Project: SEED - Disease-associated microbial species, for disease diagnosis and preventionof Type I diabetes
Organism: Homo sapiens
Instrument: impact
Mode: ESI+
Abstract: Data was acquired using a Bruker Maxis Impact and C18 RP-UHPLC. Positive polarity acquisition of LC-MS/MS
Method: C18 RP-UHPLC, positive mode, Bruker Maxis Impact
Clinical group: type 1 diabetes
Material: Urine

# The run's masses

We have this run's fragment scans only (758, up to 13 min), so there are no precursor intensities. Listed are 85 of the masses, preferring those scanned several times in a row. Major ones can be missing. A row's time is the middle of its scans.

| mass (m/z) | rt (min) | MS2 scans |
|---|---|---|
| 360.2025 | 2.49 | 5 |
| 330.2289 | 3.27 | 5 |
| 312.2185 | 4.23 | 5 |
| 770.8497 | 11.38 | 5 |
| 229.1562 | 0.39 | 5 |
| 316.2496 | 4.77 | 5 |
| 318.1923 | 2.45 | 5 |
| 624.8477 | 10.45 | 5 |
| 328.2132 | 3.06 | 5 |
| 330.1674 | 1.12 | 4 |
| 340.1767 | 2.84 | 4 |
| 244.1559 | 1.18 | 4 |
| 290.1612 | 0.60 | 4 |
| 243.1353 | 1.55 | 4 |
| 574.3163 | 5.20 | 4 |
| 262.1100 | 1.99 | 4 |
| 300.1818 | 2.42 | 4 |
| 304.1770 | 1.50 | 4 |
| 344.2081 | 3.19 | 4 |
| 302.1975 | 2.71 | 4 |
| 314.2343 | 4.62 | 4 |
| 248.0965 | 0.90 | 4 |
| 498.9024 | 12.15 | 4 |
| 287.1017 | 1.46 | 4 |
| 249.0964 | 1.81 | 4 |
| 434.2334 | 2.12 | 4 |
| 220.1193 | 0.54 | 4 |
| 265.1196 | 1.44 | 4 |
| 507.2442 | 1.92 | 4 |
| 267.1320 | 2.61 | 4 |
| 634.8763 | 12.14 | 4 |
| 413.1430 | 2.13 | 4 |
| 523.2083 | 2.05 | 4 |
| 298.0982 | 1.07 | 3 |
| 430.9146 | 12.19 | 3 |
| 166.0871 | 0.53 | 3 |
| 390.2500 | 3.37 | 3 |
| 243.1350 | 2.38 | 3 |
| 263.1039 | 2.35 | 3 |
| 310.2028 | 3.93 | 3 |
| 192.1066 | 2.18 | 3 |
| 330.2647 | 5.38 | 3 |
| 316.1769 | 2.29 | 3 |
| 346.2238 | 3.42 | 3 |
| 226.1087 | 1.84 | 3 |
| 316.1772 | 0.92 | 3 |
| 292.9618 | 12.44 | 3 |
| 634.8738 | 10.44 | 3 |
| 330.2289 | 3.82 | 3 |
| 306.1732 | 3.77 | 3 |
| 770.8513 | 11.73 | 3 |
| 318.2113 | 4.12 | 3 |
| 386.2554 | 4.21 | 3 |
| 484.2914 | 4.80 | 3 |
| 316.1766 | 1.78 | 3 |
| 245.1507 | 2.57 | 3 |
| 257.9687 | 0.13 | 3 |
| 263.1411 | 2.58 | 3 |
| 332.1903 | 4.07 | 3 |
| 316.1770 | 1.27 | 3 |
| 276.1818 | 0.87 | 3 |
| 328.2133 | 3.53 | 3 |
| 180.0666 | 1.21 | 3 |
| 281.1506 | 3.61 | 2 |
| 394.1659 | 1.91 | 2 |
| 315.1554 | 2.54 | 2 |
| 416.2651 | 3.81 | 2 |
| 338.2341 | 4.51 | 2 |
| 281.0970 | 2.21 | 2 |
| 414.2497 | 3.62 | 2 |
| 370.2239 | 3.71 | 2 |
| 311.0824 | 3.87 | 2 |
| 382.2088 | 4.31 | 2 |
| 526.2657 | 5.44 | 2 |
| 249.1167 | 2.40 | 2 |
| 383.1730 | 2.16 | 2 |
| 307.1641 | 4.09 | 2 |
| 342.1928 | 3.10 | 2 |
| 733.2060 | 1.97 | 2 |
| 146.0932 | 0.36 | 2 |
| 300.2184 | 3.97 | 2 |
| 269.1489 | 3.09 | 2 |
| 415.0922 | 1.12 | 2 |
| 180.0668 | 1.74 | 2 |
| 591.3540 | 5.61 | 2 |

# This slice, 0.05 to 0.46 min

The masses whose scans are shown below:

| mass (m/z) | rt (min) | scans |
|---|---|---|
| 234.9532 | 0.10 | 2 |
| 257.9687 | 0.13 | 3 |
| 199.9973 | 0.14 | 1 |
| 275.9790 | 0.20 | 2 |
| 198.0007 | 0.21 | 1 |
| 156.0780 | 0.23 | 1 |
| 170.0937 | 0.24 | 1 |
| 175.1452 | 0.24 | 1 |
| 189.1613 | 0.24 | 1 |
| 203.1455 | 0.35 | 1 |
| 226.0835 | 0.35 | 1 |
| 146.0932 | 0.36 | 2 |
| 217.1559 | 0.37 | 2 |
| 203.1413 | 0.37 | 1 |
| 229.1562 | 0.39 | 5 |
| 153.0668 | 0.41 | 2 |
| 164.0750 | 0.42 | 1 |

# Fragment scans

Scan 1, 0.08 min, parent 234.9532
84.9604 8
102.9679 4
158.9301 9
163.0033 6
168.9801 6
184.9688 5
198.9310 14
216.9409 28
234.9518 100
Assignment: Reads as inorganic or metal-containing ion. Estimated probability 0.80.

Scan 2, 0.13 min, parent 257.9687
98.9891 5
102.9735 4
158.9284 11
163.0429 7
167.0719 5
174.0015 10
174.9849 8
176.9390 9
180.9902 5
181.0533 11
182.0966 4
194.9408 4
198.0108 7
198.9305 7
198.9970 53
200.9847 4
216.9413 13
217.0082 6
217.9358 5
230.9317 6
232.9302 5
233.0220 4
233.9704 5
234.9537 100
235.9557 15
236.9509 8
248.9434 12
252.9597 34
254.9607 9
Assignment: Reads as inorganic or metal-containing ion. Estimated probability 0.80.

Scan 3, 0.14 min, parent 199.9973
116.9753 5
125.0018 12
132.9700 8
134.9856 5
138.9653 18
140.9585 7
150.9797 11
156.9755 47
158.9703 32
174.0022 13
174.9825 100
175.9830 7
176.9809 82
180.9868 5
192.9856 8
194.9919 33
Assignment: Reads as inorganic or metal-containing ion. Estimated probability 0.80.

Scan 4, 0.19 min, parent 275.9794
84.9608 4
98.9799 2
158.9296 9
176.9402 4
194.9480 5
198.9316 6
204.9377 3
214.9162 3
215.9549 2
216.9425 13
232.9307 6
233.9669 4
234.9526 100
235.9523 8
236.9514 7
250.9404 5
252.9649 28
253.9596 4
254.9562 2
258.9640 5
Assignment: Reads as inorganic or metal-containing ion. Estimated probability 0.80.

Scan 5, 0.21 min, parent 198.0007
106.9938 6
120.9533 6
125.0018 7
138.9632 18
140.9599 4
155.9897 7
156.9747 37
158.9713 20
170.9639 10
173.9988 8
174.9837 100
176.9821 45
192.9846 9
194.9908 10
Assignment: Reads as inorganic or metal-containing ion. Estimated probability 0.80.

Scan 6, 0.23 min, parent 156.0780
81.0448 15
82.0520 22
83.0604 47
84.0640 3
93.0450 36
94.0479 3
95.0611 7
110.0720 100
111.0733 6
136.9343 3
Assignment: [M+H]+ of histidine (C6H9N3O2); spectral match. NC(Cc1cnc[nH]1)C(=O)O A positional isomer or stereoisomer could give the same spectrum. Class: Organic acids and derivatives > Carboxylic acids and derivatives.
Fragment ions: 81.0448 = C4H5N2+ (*Cc1cnc[nH]1); 83.0604 = C4H7N2+ (*Cc1cnc[nH]1); 93.0450 = C5H5N2+ (CH5NO2 lost); 95.0611 = C5H7N2+ (CH3NO2 lost); 110.0720 = C5H8N3+ histidine immonium

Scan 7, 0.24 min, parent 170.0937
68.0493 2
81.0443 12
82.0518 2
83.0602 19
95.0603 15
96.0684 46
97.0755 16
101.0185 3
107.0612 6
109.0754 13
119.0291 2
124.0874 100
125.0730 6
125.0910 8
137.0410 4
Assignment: Neutral formula C7H11N3O2 ([M+H]+); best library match 1-Methyl-L-histidine, SMILES Cn1cnc(CC(N)C(=O)O)c1. Ambiguous: alpha-Methylhistidine (CC(N)(Cc1c[nH]cn1)C(=O)O) fits too. Compound class: Carboxylic acids and derivatives.
Fragment ions: 68.0493 = C4H6N+ (C3H6N2O2 lost); 81.0443 = C4H5N2+ (C3H7NO2 lost); 83.0602 = C4H7N2+ (C3H5NO2 lost); 95.0603 = C5H7N2+ (C2H5NO2 lost); 97.0755 = C5H9N2+ (C2H3NO2 lost); 107.0612 = C6H7N2+ (CH5NO2 lost); 109.0754 = C6H9N2+ (CH3NO2 lost); 124.0874 = C6H10N3+ (CH2O2 lost)

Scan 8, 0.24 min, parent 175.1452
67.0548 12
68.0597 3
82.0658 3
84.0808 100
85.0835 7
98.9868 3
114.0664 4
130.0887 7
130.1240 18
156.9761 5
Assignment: Best ion formula, uncertain: C8H19N2O2+. This spectrum alone may not be enough to confirm it. Estimated probability 0.76.
Fragment ions: 67.0548 = C5H7+; 84.0808 = C5H10N+ (C3H9NO2 lost); 130.1240 = C7H16NO+ (CH3NO lost)

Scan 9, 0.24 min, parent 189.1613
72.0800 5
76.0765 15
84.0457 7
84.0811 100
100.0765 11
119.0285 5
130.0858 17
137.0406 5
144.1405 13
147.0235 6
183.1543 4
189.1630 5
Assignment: The ion is C9H21N2O2+. This scan alone may not settle the call. Estimated probability 0.97.
Fragment ions: 76.0765 = C3H10NO+ (C6H11NO lost); 84.0811 = C5H10N+ (C4H11NO2 lost); 100.0765 = C5H10NO+ (C4H11NO lost); 130.0858 = C6H12NO2+ (C3H9N lost)

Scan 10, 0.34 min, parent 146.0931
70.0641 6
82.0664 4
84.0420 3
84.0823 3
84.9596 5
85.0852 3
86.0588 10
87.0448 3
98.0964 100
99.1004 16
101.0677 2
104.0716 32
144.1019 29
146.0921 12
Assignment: The ion is C5H12N3O2+. This scan alone may not settle the call. Much of the strong signal is not assigned to this ion.

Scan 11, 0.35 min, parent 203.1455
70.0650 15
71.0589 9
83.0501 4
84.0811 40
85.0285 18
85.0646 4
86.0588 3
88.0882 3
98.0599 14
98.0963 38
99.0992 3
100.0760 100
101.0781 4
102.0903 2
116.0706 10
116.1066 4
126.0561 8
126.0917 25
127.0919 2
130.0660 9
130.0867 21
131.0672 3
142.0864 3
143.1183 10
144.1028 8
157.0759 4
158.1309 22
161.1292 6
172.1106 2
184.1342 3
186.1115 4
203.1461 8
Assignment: No annotation.

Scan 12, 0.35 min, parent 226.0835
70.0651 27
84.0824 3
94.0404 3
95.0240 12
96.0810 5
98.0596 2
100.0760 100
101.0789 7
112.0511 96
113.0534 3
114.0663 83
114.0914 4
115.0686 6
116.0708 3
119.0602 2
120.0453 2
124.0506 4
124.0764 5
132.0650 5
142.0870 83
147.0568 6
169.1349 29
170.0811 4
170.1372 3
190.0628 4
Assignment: Best ion formula, uncertain: C9H12N3O4+. Estimated probability 0.63.
Fragment ions: 70.0651 = C4H8N+ (C5H4N2O4 lost); 95.0240 = C4H3N2O+ (C5H9NO3 lost); 96.0810 = C6H10N+ (C3H2N2O4 lost); 100.0760 = C5H10NO+ (C4H2N2O3 lost); 112.0511 = C4H6N3O+ (C5H6O3 lost); 114.0663 = C4H8N3O+ (C5H4O3 lost); 124.0764 = C7H10NO+ (C2H2N2O3 lost); 132.0650 = C5H10NO3+ (C4H2N2O lost); 142.0870 = C7H12NO2+ (C2N2O2 lost); 147.0568 = C8H7N2O+ (CH5NO3 lost)

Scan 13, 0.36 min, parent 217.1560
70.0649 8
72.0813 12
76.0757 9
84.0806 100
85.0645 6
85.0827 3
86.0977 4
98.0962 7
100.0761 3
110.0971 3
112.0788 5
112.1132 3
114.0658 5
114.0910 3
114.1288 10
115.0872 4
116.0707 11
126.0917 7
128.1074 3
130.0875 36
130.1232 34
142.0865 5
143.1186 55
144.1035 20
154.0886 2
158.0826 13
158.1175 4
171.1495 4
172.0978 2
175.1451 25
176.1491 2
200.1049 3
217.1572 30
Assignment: Ion C10H21N2O3+, likely [M+H]+ of C10H20N2O3; structure open. Estimated probability 0.85. Likely class: Carboxylic acids and derivatives.
Structure candidates for C10H20N2O3 [M+H]+, most likely first: N2-acetyl,N6,N6-dimethyllysine, CC(=O)NC(CCCCN(C)C)C(=O)O 21%; not listed 79%
Fragment ions: 70.0649 = C4H8N+ (C6H13NO3 lost); 72.0813 = C4H10N+ (C6H11NO3 lost); 76.0757 = C3H10NO+ (C7H11NO2 lost); 84.0806 = C5H10N+ (C5H11NO3 lost); 85.0645 = C5H9O+ (C5H12N2O2 lost); 86.0977 = C5H12N+ (C5H9NO3 lost); 98.0962 = C6H12N+ (C4H9NO3 lost); 114.1288 = C7H16N+ (C3H5NO3 lost); 116.0707 = C5H10NO2+ (C5H11NO lost); 126.0917 = C7H12NO+ (C3H9NO2 lost); 130.0875 = C6H12NO2+ (C4H9NO lost); 130.1232 = C7H16NO+ (C3H5NO2 lost); 142.0865 = C7H12NO2+ (C3H9NO lost); 143.1186 = C7H15N2O+ (C3H6O2 lost); 158.0826 = C7H12NO3+ (C3H9N lost); 158.1175 = C8H16NO2+ (C2H5NO lost); 171.1495 = C9H19N2O+ (CH2O2 lost); 175.1451 = C8H19N2O2+ (C2H2O lost); 217.1572 = precursor

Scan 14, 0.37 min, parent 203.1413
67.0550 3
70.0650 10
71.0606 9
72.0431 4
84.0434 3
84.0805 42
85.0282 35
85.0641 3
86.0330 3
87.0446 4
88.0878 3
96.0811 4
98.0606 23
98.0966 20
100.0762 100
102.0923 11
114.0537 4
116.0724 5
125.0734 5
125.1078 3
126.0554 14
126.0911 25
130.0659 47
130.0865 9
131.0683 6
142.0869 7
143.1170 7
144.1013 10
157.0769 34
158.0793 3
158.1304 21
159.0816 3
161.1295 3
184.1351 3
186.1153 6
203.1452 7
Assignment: Ion C9H19N2O3+, likely [M+H]+ of C9H18N2O3; structure open. Estimated probability 0.81.
Fragment ions: 70.0650 = C4H8N+ (C5H11NO3 lost); 71.0606 = C3H7N2+ (C6H12O3 lost); 84.0805 = C5H10N+ (C4H9NO3 lost); 85.0282 = C4H5O2+ (C5H14N2O lost); 87.0446 = C4H7O2+ (C5H12N2O lost); 98.0606 = C5H8NO+ (C4H11NO2 lost); 98.0966 = C6H12N+ (C3H7NO3 lost); 100.0762 = C5H10NO+ (C4H9NO2 lost); 102.0923 = C5H12NO+ (C4H7NO2 lost); 126.0554 = C6H8NO2+; 126.0911 = C7H12NO+ (C2H7NO2 lost); 130.0865 = C6H12NO2+ (C3H7NO lost); 142.0869 = C7H12NO2+ (C2H7NO lost)

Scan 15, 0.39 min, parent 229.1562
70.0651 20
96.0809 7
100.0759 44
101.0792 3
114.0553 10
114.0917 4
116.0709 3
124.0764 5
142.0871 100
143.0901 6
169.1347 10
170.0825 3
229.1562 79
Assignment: [M]+ of C11H21N2O3; best candidate, uncertain: Tmap, CC(C(=O)N1CCCC1C(=O)[O-])[N+](C)(C)C. Estimated probability 0.67. Likely class: Carboxylic acids and derivatives.
Structure candidates for C11H20N2O3 [M]+, most likely first: Tmap, CC(C(=O)N1CCCC1C(=O)[O-])[N+](C)(C)C 67%; not listed 33%
Fragment ions: 70.0651 = C4H8N+ (C7H13NO3 lost); 96.0809 = C6H10N+ (C5H11NO3 lost); 100.0759 = C5H10NO+ (C6H11NO2 lost); 114.0553 = C5H8NO2+ (C6H13NO lost); 124.0764 = C7H10NO+ (C4H11NO2 lost); 142.0871 = C7H12NO2+ (C4H9NO lost); 169.1347 = C9H17N2O+ (C2H4O2 lost); 229.1562 = precursor

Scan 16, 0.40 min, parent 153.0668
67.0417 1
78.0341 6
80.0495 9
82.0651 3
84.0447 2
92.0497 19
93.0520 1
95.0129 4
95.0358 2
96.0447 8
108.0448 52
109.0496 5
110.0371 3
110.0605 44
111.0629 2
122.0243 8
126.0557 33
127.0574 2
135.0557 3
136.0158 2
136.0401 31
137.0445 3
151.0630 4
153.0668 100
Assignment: C7H8N2O2, [M+H]+: N1-Methyl-2-pyridone-5-carboxamide or an isomer (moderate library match). Cn1cc(C(=N)O)ccc1=O. Compound class: Organoheterocyclic compounds > Pyridines and derivatives.
Fragment ions: 78.0341 = C5H4N+ (C2H5NO2 lost); 80.0495 = C5H6N+ (C2H3NO2 lost); 82.0651 = C5H8N+ (C2HNO2 lost); 84.0447 = C4H6NO+ (C3H3NO lost); 92.0497 = C6H6N+ (CH3NO2 lost); 108.0448 = C6H6NO+ (CH3NO lost); 110.0605 = C6H8NO+ (HNCO lost); 122.0243 = C6H4NO2+ (CH5N lost); 135.0557 = C7H7N2O+ (H2O lost); 136.0401 = C7H6NO2+ (NH3 lost)

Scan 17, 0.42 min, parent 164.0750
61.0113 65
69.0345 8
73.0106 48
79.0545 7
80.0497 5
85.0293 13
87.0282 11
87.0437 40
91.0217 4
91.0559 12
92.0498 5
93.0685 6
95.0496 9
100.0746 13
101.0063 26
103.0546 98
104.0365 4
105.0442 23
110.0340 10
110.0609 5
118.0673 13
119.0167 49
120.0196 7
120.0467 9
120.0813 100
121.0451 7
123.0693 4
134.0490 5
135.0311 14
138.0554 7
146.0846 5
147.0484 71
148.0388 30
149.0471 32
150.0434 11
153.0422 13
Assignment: Best ion formula, uncertain: C6H14NO2S+. This spectrum alone may not be enough to confirm it.

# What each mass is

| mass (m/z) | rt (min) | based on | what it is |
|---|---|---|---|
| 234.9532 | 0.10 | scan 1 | probably an inorganic or metal-containing ion |
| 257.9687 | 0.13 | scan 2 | probably an inorganic or metal-containing ion |
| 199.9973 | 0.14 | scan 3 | probably an inorganic or metal-containing ion |
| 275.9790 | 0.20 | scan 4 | probably an inorganic or metal-containing ion |
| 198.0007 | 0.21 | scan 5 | probably an inorganic or metal-containing ion |
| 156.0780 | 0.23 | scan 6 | putatively histidine, C6H9N3O2 [M+H]+ |
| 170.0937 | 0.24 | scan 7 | putatively 1-Methyl-L-histidine or an isomer, C7H11N3O2 [M+H]+ |
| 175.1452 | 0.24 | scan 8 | tentatively C8H19N2O2+ |
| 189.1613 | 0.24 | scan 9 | probably C9H21N2O2+ |
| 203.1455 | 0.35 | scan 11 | unassigned |
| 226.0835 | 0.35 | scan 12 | tentatively C9H12N3O4+ |
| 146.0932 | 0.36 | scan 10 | probably C5H12N3O2+ (the spectrum may be mixed) |
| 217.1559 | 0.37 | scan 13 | probably C10H20N2O3 [M+H]+ |
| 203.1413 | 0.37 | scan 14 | probably C9H18N2O3 [M+H]+ |
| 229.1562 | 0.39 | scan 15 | tentatively Tmap, C11H21N2O3 [M]+ |
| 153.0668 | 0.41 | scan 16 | tentatively N1-Methyl-2-pyridone-5-carboxamide or an isomer, C7H8N2O2 [M+H]+ |
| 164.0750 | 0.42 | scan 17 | tentatively C6H14NO2S+ |